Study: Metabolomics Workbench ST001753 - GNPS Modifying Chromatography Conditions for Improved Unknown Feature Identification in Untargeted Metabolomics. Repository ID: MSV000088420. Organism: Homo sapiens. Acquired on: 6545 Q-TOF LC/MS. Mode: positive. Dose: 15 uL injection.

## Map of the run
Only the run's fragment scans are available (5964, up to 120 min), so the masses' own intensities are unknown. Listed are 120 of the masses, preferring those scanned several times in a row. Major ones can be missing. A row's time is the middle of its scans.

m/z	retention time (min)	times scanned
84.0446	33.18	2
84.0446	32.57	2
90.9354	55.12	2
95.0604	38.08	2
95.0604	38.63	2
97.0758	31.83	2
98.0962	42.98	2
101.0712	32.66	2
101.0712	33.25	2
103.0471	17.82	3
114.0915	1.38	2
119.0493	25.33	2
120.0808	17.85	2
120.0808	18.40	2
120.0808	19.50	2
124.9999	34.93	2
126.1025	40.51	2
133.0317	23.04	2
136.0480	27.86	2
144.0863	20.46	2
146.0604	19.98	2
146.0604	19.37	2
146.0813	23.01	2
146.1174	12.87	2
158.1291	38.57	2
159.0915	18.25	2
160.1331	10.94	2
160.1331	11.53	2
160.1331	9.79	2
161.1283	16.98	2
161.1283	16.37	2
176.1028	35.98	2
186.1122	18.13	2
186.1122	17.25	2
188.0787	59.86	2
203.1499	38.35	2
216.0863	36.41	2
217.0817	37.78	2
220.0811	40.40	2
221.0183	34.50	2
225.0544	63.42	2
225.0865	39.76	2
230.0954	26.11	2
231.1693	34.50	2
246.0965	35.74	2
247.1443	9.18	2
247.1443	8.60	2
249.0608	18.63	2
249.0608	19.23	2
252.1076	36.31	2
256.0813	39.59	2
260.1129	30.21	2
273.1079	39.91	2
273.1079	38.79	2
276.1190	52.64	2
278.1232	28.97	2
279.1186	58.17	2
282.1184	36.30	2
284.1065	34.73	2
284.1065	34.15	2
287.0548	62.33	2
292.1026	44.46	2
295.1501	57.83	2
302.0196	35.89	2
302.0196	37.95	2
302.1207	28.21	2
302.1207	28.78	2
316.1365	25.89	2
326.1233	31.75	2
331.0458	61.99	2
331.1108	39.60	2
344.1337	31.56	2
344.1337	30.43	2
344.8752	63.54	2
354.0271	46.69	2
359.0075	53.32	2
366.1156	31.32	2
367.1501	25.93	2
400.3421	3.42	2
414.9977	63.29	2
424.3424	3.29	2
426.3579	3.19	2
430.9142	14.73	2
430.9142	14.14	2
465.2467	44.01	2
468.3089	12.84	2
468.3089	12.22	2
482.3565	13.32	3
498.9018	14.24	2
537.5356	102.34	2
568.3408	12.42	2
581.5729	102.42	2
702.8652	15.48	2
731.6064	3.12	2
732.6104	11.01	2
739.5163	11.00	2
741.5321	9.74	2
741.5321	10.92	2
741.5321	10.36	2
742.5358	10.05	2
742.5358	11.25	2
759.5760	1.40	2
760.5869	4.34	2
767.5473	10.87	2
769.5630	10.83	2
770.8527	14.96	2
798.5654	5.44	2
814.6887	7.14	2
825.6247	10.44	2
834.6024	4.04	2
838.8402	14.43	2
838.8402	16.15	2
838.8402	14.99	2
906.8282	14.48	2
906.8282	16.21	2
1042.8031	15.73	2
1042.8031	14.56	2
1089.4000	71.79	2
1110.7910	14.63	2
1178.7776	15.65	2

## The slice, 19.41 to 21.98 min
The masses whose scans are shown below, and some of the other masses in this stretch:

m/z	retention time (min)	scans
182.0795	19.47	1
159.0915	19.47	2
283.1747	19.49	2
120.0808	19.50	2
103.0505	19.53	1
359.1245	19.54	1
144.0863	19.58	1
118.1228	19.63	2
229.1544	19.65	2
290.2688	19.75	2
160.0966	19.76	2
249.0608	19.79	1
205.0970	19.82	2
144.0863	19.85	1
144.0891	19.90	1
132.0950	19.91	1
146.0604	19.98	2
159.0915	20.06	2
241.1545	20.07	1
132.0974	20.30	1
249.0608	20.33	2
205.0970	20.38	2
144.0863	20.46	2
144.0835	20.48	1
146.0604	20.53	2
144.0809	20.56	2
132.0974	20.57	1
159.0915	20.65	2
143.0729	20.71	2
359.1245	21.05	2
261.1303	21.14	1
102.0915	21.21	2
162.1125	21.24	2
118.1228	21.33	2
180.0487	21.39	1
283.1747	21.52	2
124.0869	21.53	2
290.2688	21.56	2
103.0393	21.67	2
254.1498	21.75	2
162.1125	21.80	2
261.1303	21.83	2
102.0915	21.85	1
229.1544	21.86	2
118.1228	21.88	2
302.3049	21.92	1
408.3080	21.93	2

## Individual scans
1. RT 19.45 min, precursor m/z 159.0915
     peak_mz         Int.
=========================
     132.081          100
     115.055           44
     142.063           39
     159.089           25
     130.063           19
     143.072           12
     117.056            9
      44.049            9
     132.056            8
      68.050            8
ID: Likely formula C10H10N2 ([M+H]+, ion C10H11N2+). This scan alone may not settle the call.
Structure candidates for C10H10N2 [M+H]+, most likely first: 1,2,3,4-tetrahydropyrrolo[2,3-b]indole, c1ccc2c3c([nH]c2c1)NCC3 (0.35); 3-(aziridin-2-yl)-1H-indole, c1ccc2c(C3CN3)c[nH]c2c1 (0.09); 2-(1H-indol-3-yl)ethanimine, N=CCc1c[nH]c2ccccc12 (0.06); none of these (0.50)
Peak assignments: 143.072: C10H9N+•; 132.081: C9H10N+ (HCN lost); 115.055: C9H7+ (CH4N2 lost); 68.050: C4H6N+ (C6H5N lost); 44.049: C2H6N+

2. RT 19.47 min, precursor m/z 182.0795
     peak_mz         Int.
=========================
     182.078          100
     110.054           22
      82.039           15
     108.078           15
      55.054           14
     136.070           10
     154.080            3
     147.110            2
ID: Likely formula C7H13NO3 ([M+Na]+, ion C7H13NNaO3+). This scan alone may not settle the call.
Peak assignments: 182.078: C7H13NNaO3+ precursor; 108.078: C5H11NNa+ (C2H2O3 lost); 55.054: C4H7+

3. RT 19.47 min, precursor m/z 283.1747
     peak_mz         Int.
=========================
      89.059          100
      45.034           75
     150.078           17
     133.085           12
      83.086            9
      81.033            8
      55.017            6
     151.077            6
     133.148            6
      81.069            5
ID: Tentatively Hexaethylene glycol, OCCOCCOCCOCCOCCOCCO (C12H26O7, [M+H]+).
Structure candidates for C12H26O7 [M+H]+, most likely first: Hexaethylene glycol, OCCOCCOCCOCCOCCOCCO (0.66); none of these (0.34)
Peak assignments: 133.085: C6H13O3+; 89.059: C4H9O2+; 83.086: C6H11+; 81.069: C6H9+; 81.033: C5H5O+; 45.034: C2H5O+

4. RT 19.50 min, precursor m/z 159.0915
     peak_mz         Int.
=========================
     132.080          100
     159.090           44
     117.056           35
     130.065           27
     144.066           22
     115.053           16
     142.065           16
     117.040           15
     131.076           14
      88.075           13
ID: Likely formula C10H10N2 ([M+H]+, ion C10H11N2+). This scan alone may not settle the call.
Structure candidates for C10H10N2 [M+H]+, most likely first: 1,2,3,4-tetrahydropyrrolo[2,3-b]indole, c1ccc2c3c([nH]c2c1)NCC3 (0.13); none of these (0.87)
Peak assignments: 142.065: C10H8N+ (NH3 lost); 132.080: C9H10N+ (HCN lost); 130.065: C9H8N+ (CH3N lost); 117.056: C8H7N+•

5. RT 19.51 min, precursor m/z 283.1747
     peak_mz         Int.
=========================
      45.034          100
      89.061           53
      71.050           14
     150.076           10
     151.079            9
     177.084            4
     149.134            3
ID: Tentatively Hexaethylene glycol, OCCOCCOCCOCCOCCOCCO (C12H26O7, [M+H]+). Class: Organooxygen compounds. This scan alone may not settle the call.
Structure candidates for C12H26O7 [M+H]+, most likely first: Hexaethylene glycol, OCCOCCOCCOCCOCCOCCO (0.66); none of these (0.34)
Peak assignments: 45.034: C2H5O+

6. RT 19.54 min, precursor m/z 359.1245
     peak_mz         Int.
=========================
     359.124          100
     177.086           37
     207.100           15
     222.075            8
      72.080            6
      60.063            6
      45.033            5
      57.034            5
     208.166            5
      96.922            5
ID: Low-mass fragments fit 72.080 C4H10N+, 57.034 C3H5O+, 45.033 C2H5O+. Candidate ion formulas, none certain: C18H19N2O6+ 0.48.

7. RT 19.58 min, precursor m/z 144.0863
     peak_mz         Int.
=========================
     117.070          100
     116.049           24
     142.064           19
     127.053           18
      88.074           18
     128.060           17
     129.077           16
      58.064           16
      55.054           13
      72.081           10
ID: No confident match or formula.

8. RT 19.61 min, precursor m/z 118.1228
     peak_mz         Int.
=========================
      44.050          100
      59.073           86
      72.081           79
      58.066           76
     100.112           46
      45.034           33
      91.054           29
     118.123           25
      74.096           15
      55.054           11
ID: Likely N,N-Diethylethanolamine, CCN(CC)CCO (C6H15NO, [M+H]+). Class: Organonitrogen compounds.
Structure candidates for C6H15NO [M+H]+, most likely first: N,N-Diethylethanolamine, CCN(CC)CCO (0.79); none of these (0.21)
Peak assignments: 118.123: C6H16NO+ precursor; 100.112: C6H14N+ (H2O lost); 74.096: C4H12N+ (C2H4O lost); 72.081: C4H10N+ (C2H6O lost); 58.066: C3H8N+ (C3H8O lost); 55.054: C4H7+; 44.050: C2H6N+ (C4H10O lost)

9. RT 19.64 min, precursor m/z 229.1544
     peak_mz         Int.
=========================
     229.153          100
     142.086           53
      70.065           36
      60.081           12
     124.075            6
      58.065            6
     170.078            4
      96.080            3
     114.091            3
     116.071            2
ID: Likely Tmap, CC(C(=O)N1CCCC1C(=O)[O-])[N+](C)(C)C (C11H21N2O3, [M]+). Class: Carboxylic acids and derivatives.
Structure candidates for C11H20N2O3 [M]+, most likely first: Tmap, CC(C(=O)N1CCCC1C(=O)[O-])[N+](C)(C)C (0.70); none of these (0.30)
Peak assignments: 229.153: C11H21N2O3+ precursor; 142.086: C7H12NO2+ (C4H9NO lost); 124.075: C7H10NO+; 116.071: C5H10NO2+; 114.091: C6H12NO+; 96.080: C6H10N+; 70.065: C4H8N+ pyrrolinium (proline/pyrrolidine immonium); 60.081: C3H10N+ protonated trimethylamine; 58.065: C3H8N+

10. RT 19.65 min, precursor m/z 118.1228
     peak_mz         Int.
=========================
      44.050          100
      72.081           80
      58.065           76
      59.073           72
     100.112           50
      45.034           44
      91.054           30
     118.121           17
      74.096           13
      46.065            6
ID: Likely N,N-Diethylethanolamine, CCN(CC)CCO (C6H15NO, [M+H]+). Class: Organonitrogen compounds.
Structure candidates for C6H15NO [M+H]+, most likely first: N,N-Diethylethanolamine, CCN(CC)CCO (0.80); none of these (0.20)
Peak assignments: 118.121: C6H16NO+ precursor; 100.112: C6H14N+ (H2O lost); 74.096: C4H12N+ (C2H4O lost); 72.081: C4H10N+ (C2H6O lost); 58.065: C3H8N+ (C3H8O lost); 46.065: C2H8N+ (C4H8O lost); 45.034: C2H5O+ (C4H11N lost); 44.050: C2H6N+ (C4H10O lost)

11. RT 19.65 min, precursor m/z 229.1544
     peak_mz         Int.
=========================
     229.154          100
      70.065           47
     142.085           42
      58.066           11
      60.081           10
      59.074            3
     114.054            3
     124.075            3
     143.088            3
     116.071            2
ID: Likely Tmap, CC(C(=O)N1CCCC1C(=O)[O-])[N+](C)(C)C (C11H21N2O3, [M]+). Class: Carboxylic acids and derivatives.
Structure candidates for C11H20N2O3 [M]+, most likely first: Tmap, CC(C(=O)N1CCCC1C(=O)[O-])[N+](C)(C)C (0.70); none of these (0.30)
Peak assignments: 229.154: C11H21N2O3+ precursor; 124.075: C7H10NO+; 116.071: C5H10NO2+; 114.054: C5H8NO2+; 70.065: C4H8N+ pyrrolinium (proline/pyrrolidine immonium); 60.081: C3H10N+ protonated trimethylamine; 58.066: C3H8N+

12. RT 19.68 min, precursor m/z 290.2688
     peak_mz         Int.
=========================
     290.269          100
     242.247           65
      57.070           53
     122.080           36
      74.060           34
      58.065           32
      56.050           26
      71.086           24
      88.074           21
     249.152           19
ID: Tentatively N,N-bis(2-hydroxyethyl)dodecan-1-amine oxide, CCCCCCCCCCCC[N+]([O-])(CCO)CCO or a related isomer (C16H35NO3, [M+H]+). Class: Organonitrogen compounds.
Structure candidates for C16H35NO3 [M+H]+, most likely first: N,N-bis(2-hydroxyethyl)dodecan-1-amine oxide, CCCCCCCCCCCC[N+]([O-])(CCO)CCO (0.29); none of these (0.71)
Peak assignments: 290.269: C16H36NO3+ precursor; 242.247: C15H32NO+ (CH4O2 lost); 122.080: C4H12NO3+; 74.060: C3H8NO+; 71.086: C5H11+; 58.065: C3H8N+; 57.070: C4H9+; 56.050: C3H6N+

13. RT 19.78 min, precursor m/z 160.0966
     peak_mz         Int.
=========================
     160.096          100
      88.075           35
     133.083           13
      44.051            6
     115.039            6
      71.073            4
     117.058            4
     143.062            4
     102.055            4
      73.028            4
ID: Best ion formula, uncertain: C7H14NO3+.
Structure candidates for C7H13NO3 [M+H]+, most likely first: 3-hydroxy-1-morpholin-4-ylpropan-1-one, O=C(CCO)N1CCOCC1 (0.06); 2-hydroxy-1-morpholin-4-ylpropan-1-one, CC(O)C(=O)N1CCOCC1 (0.04); none of these (0.90)
Peak assignments: 160.096: C7H14NO3+ precursor; 115.039: C5H7O3+ (C2H7N lost); 102.055: C4H8NO2+ (C3H6O lost); 88.075: C4H10NO+ (C3H4O2 lost); 73.028: C3H5O2+ (C4H9NO lost)

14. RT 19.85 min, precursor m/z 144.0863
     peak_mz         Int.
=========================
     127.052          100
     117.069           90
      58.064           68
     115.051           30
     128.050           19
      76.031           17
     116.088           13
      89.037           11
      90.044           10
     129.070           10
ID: Not annotated.

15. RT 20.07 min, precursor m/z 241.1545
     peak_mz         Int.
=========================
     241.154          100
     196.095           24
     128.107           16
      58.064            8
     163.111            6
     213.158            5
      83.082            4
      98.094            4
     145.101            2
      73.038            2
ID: Best ion formula, uncertain: C12H21N2O3+. This scan alone may not settle the call.

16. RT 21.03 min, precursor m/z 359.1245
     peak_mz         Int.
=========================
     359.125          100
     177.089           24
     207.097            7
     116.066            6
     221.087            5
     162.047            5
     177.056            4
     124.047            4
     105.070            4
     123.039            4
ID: Low-mass fragments fit 105.070 C8H9+.

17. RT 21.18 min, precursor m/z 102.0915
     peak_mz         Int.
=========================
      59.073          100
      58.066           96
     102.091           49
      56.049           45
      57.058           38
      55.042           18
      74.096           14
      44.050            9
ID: Composition C5H12NO+; not identified further. Class: Organonitrogen compounds. May be an in-source fragment.
Peak assignments: 102.091: C5H12NO+ precursor; 74.096: C4H12N+ (CO lost); 56.049: C3H6N+ (C2H6O lost); 44.050: C2H6N+ (C3H6O lost)

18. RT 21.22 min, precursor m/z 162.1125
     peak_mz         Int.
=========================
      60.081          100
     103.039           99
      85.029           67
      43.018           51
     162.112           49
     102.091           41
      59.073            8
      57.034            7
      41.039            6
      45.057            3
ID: Composition C7H16NO3+; not identified further.
Peak assignments: 162.112: C7H16NO3+ precursor; 103.039: C4H7O3+ (C3H9N lost); 102.091: C5H12NO+ (C2H4O2 lost); 85.029: C4H5O2+; 60.081: C3H10N+; 57.034: C3H5O+; 43.018: C2H3O+; 41.039: C3H5+

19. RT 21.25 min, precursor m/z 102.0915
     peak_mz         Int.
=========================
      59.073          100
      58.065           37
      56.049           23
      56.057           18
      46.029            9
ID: Composition C5H12NO+; not identified further. May be an in-source fragment.
Peak assignments: 58.065: C3H8N+ (C2H4O lost); 56.049: C3H6N+ (C2H6O lost); 46.029: CH4NO+ (C4H8 lost)

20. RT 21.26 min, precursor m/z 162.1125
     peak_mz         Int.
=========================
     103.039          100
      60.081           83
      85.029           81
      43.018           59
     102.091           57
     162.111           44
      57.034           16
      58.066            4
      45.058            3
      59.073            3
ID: Composition C7H16NO3+; not identified further. Class: Organonitrogen compounds.
Peak assignments: 162.111: C7H16NO3+ precursor; 103.039: C4H7O3+ (C3H9N lost); 102.091: C5H12NO+ (C2H4O2 lost); 85.029: C4H5O2+; 60.081: C3H10N+; 57.034: C3H5O+; 43.018: C2H3O+

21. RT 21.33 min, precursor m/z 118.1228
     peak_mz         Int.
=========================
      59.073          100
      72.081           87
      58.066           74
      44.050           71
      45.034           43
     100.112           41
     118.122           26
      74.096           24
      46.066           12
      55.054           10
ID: Likely N,N-Diethylethanolamine, CCN(CC)CCO (C6H15NO, [M+H]+).
Structure candidates for C6H15NO [M+H]+, most likely first: N,N-Diethylethanolamine, CCN(CC)CCO (0.80); none of these (0.20)
Peak assignments: 118.122: C6H16NO+ precursor; 100.112: C6H14N+ (H2O lost); 74.096: C4H12N+ (C2H4O lost); 72.081: C4H10N+ (C2H6O lost); 58.066: C3H8N+ (C3H8O lost); 55.054: C4H7+; 45.034: C2H5O+ (C4H11N lost); 44.050: C2H6N+ (C4H10O lost)

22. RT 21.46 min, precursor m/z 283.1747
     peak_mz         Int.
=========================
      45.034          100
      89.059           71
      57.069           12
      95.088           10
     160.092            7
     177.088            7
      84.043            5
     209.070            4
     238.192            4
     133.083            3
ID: Tentatively Hexaethylene glycol, OCCOCCOCCOCCOCCOCCO (C12H26O7, [M+H]+). Class: Organooxygen compounds.
Structure candidates for C12H26O7 [M+H]+, most likely first: Hexaethylene glycol, OCCOCCOCCOCCOCCOCCO (0.68); none of these (0.32)
Peak assignments: 89.059: C4H9O2+; 57.069: C4H9+; 45.034: C2H5O+

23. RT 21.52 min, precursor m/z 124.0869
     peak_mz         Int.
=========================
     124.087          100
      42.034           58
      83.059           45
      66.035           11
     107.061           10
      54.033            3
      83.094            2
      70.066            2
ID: Composition C6H10N3+; not identified further.
Peak assignments: 124.087: C6H10N3+ precursor; 107.061: C6H7N2+ (NH3 lost); 83.059: C4H7N2+ (C2H3N lost); 66.035: C4H4N+ (C2H6N2 lost); 54.033: C3H4N+ (C3H6N2 lost); 42.034: C2H4N+ (C4H6N2 lost)

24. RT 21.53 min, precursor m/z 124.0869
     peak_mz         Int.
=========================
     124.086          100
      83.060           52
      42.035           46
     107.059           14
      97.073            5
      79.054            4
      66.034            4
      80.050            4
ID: Composition C6H10N3+; not identified further. This scan alone may not settle the call.

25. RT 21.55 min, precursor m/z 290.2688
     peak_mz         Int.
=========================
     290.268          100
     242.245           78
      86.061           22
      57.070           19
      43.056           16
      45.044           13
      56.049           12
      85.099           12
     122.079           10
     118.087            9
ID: Composition C16H36NO3+; not identified further. This scan alone may not settle the call.

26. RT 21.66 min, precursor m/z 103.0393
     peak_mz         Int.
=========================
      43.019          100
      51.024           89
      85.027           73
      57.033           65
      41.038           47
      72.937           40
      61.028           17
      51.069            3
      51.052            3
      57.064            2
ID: Composition C4H7O3+; not identified further. May be an in-source fragment.
Peak assignments: 61.028: C2H5O2+ (C2H2O lost); 57.033: C3H5O+ (CH2O2 lost); 43.019: C2H3O+ (C2H4O2 lost); 41.038: C3H5+ (CH2O3 lost)

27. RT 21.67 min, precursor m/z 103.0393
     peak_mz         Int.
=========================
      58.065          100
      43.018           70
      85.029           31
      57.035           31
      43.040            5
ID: Composition C4H7O3+; not identified further. May be an in-source fragment.

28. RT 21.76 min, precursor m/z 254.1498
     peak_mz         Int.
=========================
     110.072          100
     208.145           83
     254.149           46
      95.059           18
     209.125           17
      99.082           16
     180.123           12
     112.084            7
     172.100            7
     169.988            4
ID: Likely formula C12H19N3O3 ([M+H]+, ion C12H20N3O3+). This scan alone may not settle the call.
Structure candidates for C12H19N3O3 [M+H]+, most likely first: 2-(hexanoylamino)-3-(1H-imidazol-5-yl)propanoic acid, CCCCCC(=O)NC(Cc1cnc[nH]1)C(=O)O (0.07); CC(C)CCC(=O)NC(Cc1cnc[nH]1)C(=O)O (in silico) (0.06); 2-(2-ethylbutanoylamino)-3-(1H-imidazol-5-yl)propanoic acid, CCC(CC)C(=O)NC(Cc1cnc[nH]1)C(=O)O (0.04); CCCC(C)C(=O)NC(Cc1cnc[nH]1)C(=O)O (0.03); none of these (0.80)
Peak assignments: 254.149: C12H20N3O3+ precursor; 208.145: C11H18N3O+ (CH2O2 lost); 110.072: C5H8N3+

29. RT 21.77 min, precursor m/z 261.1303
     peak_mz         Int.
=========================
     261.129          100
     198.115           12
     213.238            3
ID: Composition C10H22NaO6+; not identified further. This ion alone may not settle the call.

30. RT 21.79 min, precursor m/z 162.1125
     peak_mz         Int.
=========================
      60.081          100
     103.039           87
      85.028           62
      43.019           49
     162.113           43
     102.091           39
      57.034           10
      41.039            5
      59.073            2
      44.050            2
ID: Composition C7H16NO3+; not identified further. Class: Organonitrogen compounds.
Peak assignments: 162.113: C7H16NO3+ precursor; 103.039: C4H7O3+ (C3H9N lost); 102.091: C5H12NO+ (C2H4O2 lost); 85.028: C4H5O2+; 60.081: C3H10N+; 57.034: C3H5O+; 43.019: C2H3O+; 41.039: C3H5+

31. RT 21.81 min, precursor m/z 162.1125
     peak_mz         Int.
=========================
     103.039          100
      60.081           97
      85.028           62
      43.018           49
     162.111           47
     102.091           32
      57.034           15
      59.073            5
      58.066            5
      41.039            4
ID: Composition C7H16NO3+; not identified further. Class: Organonitrogen compounds.
Peak assignments: 162.111: C7H16NO3+ precursor; 103.039: C4H7O3+ (C3H9N lost); 102.091: C5H12NO+ (C2H4O2 lost); 85.028: C4H5O2+; 60.081: C3H10N+; 58.066: C3H8N+; 57.034: C3H5O+; 43.018: C2H3O+

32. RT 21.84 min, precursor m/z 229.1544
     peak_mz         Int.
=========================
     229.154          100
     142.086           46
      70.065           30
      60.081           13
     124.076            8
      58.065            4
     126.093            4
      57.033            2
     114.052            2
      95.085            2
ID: Tentatively Tmap, CC(C(=O)N1CCCC1C(=O)[O-])[N+](C)(C)C (C11H21N2O3, [M]+). Class: Carboxylic acids and derivatives.
Structure candidates for C11H20N2O3 [M]+, most likely first: Tmap, CC(C(=O)N1CCCC1C(=O)[O-])[N+](C)(C)C (0.69); none of these (0.31)
Peak assignments: 229.154: C11H21N2O3+ precursor; 142.086: C7H12NO2+ (C4H9NO lost); 124.076: C7H10NO+; 70.065: C4H8N+; 60.081: C3H10N+; 58.065: C3H8N+; 57.033: C3H5O+

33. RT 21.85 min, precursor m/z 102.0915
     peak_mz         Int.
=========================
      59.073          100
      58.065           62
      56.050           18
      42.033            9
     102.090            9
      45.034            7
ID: Composition C5H12NO+; not identified further. May be an in-source fragment.
Peak assignments: 58.065: C3H8N+ (C2H4O lost); 56.050: C3H6N+ (C2H6O lost); 45.034: C2H5O+ (C3H7N lost); 42.033: C2H4N+ (C3H8O lost)

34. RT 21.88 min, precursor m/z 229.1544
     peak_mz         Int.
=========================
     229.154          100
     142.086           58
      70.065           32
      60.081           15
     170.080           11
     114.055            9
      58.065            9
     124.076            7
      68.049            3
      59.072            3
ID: Tentatively Tmap, CC(C(=O)N1CCCC1C(=O)[O-])[N+](C)(C)C (C11H21N2O3, [M]+).
Structure candidates for C11H20N2O3 [M]+, most likely first: Tmap, CC(C(=O)N1CCCC1C(=O)[O-])[N+](C)(C)C (0.70); none of these (0.30)
Peak assignments: 229.154: C11H21N2O3+ precursor; 170.080: C8H12NO3+ (C3H9N lost); 142.086: C7H12NO2+ (C4H9NO lost); 124.076: C7H10NO+; 114.055: C5H8NO2+; 70.065: C4H8N+; 68.049: C4H6N+; 60.081: C3H10N+; 58.065: C3H8N+

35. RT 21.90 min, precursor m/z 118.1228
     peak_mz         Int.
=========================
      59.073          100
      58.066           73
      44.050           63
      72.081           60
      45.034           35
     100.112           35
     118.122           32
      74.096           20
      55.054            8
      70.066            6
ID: Likely N,N-Diethylethanolamine, CCN(CC)CCO (C6H15NO, [M+H]+). Class: Organonitrogen compounds.
Structure candidates for C6H15NO [M+H]+, most likely first: N,N-Diethylethanolamine, CCN(CC)CCO (0.80); none of these (0.20)
Peak assignments: 118.122: C6H16NO+ precursor; 100.112: C6H14N+ (H2O lost); 74.096: C4H12N+ (C2H4O lost); 72.081: C4H10N+ (C2H6O lost); 70.066: C4H8N+; 58.066: C3H8N+ (C3H8O lost); 55.054: C4H7+; 45.034: C2H5O+ (C4H11N lost); 44.050: C2H6N+ (C4H10O lost)

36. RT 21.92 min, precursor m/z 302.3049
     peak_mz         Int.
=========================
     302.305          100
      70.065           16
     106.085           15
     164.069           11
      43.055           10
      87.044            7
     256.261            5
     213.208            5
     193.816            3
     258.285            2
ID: Best ion formula, uncertain: C18H40NO2+.
Peak assignments: 302.305: C18H40NO2+ precursor; 106.085: C4H12NO2+; 87.044: C4H7O2+; 70.065: C4H8N+; 43.055: C3H7+

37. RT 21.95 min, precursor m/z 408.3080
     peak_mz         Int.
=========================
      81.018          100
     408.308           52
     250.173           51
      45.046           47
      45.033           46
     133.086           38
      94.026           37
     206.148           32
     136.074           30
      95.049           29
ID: Low-mass fragments fit 45.033 C2H5O+.

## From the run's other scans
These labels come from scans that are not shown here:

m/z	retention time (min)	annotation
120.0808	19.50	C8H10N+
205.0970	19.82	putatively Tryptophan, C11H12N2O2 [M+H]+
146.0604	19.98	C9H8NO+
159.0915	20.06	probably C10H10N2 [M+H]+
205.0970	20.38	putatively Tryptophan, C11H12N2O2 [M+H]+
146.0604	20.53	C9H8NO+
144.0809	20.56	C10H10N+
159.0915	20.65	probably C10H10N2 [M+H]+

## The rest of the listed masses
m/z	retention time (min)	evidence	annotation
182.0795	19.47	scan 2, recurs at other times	probably C7H13NO3 [M+Na]+ (perhaps background, or a peak's tail)
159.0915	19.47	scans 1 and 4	probably C10H10N2 [M+H]+
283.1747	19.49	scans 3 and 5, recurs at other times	tentatively Hexaethylene glycol, C12H26O7 [M+H]+, usually a lab contaminant (perhaps background, or a peak's tail)
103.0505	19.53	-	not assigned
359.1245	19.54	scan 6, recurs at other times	not assigned (perhaps background, or a peak's tail)
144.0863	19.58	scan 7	not assigned
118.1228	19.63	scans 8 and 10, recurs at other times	likely N,N-Diethylethanolamine, C6H15NO [M+H]+, usually a lab contaminant (perhaps background, or a peak's tail)
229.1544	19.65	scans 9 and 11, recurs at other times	likely Tmap, C11H21N2O3 [M]+ (perhaps background, or a peak's tail)
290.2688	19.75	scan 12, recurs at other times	tentatively N,N-bis(2-hydroxyethyl)dodecan-1-amine oxide or an isomer, C16H35NO3 [M+H]+, usually a lab contaminant (perhaps background, or a peak's tail)
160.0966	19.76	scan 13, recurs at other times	tentatively C7H14NO3+ (perhaps background, or a peak's tail)
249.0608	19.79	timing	probably [M+2Na-H]+ of the molecule that gives 205.0970 (putatively Tryptophan)
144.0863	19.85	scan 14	not assigned
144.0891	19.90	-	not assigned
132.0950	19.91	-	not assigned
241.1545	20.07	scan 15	tentatively C12H21N2O3+
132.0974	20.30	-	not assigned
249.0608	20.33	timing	probably [M+2Na-H]+ of the molecule that gives 205.0970 (putatively Tryptophan)
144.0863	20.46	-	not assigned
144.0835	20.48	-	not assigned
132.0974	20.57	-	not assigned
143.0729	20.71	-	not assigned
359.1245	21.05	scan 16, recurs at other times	not assigned (perhaps background, or a peak's tail)
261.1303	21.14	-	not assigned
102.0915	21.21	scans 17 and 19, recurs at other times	C5H12NO+ (perhaps background, or a peak's tail)
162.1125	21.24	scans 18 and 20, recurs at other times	C7H16NO3+ (perhaps background, or a peak's tail)
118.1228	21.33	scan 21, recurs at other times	likely N,N-Diethylethanolamine, C6H15NO [M+H]+, usually a lab contaminant (perhaps background, or a peak's tail)
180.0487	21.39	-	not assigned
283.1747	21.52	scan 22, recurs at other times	tentatively Hexaethylene glycol, C12H26O7 [M+H]+, usually a lab contaminant (perhaps background, or a peak's tail)
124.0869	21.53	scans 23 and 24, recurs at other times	C6H10N3+ (perhaps background, or a peak's tail)
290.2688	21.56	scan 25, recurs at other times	probably C16H36NO3+ (perhaps background, or a peak's tail)
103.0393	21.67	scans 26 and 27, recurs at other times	probably C4H7O3+ (perhaps background, or a peak's tail)
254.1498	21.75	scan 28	probably C12H19N3O3 [M+H]+
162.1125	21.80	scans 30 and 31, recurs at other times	C7H16NO3+ (perhaps background, or a peak's tail)
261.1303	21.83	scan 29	probably C10H22NaO6+
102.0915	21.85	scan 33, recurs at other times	C5H12NO+ (perhaps background, or a peak's tail)
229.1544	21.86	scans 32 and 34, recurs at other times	tentatively Tmap, C11H21N2O3 [M]+ (perhaps background, or a peak's tail)
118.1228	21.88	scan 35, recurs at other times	likely N,N-Diethylethanolamine, C6H15NO [M+H]+, usually a lab contaminant (perhaps background, or a peak's tail)
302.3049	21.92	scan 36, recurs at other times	tentatively C18H40NO2+ (perhaps background, or a peak's tail)
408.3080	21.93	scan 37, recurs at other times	not assigned (perhaps background, or a peak's tail)

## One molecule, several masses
- At 19.82 min, 2 masses probably come from one molecule, putatively Tryptophan (C11H12N2O2): 205.0970 [M+H]+ and 249.0608 [M+2Na-H]+.
- At 20.38 min, 2 masses probably come from one molecule, putatively Tryptophan (C11H12N2O2): 205.0970 [M+H]+ and 249.0608 [M+2Na-H]+.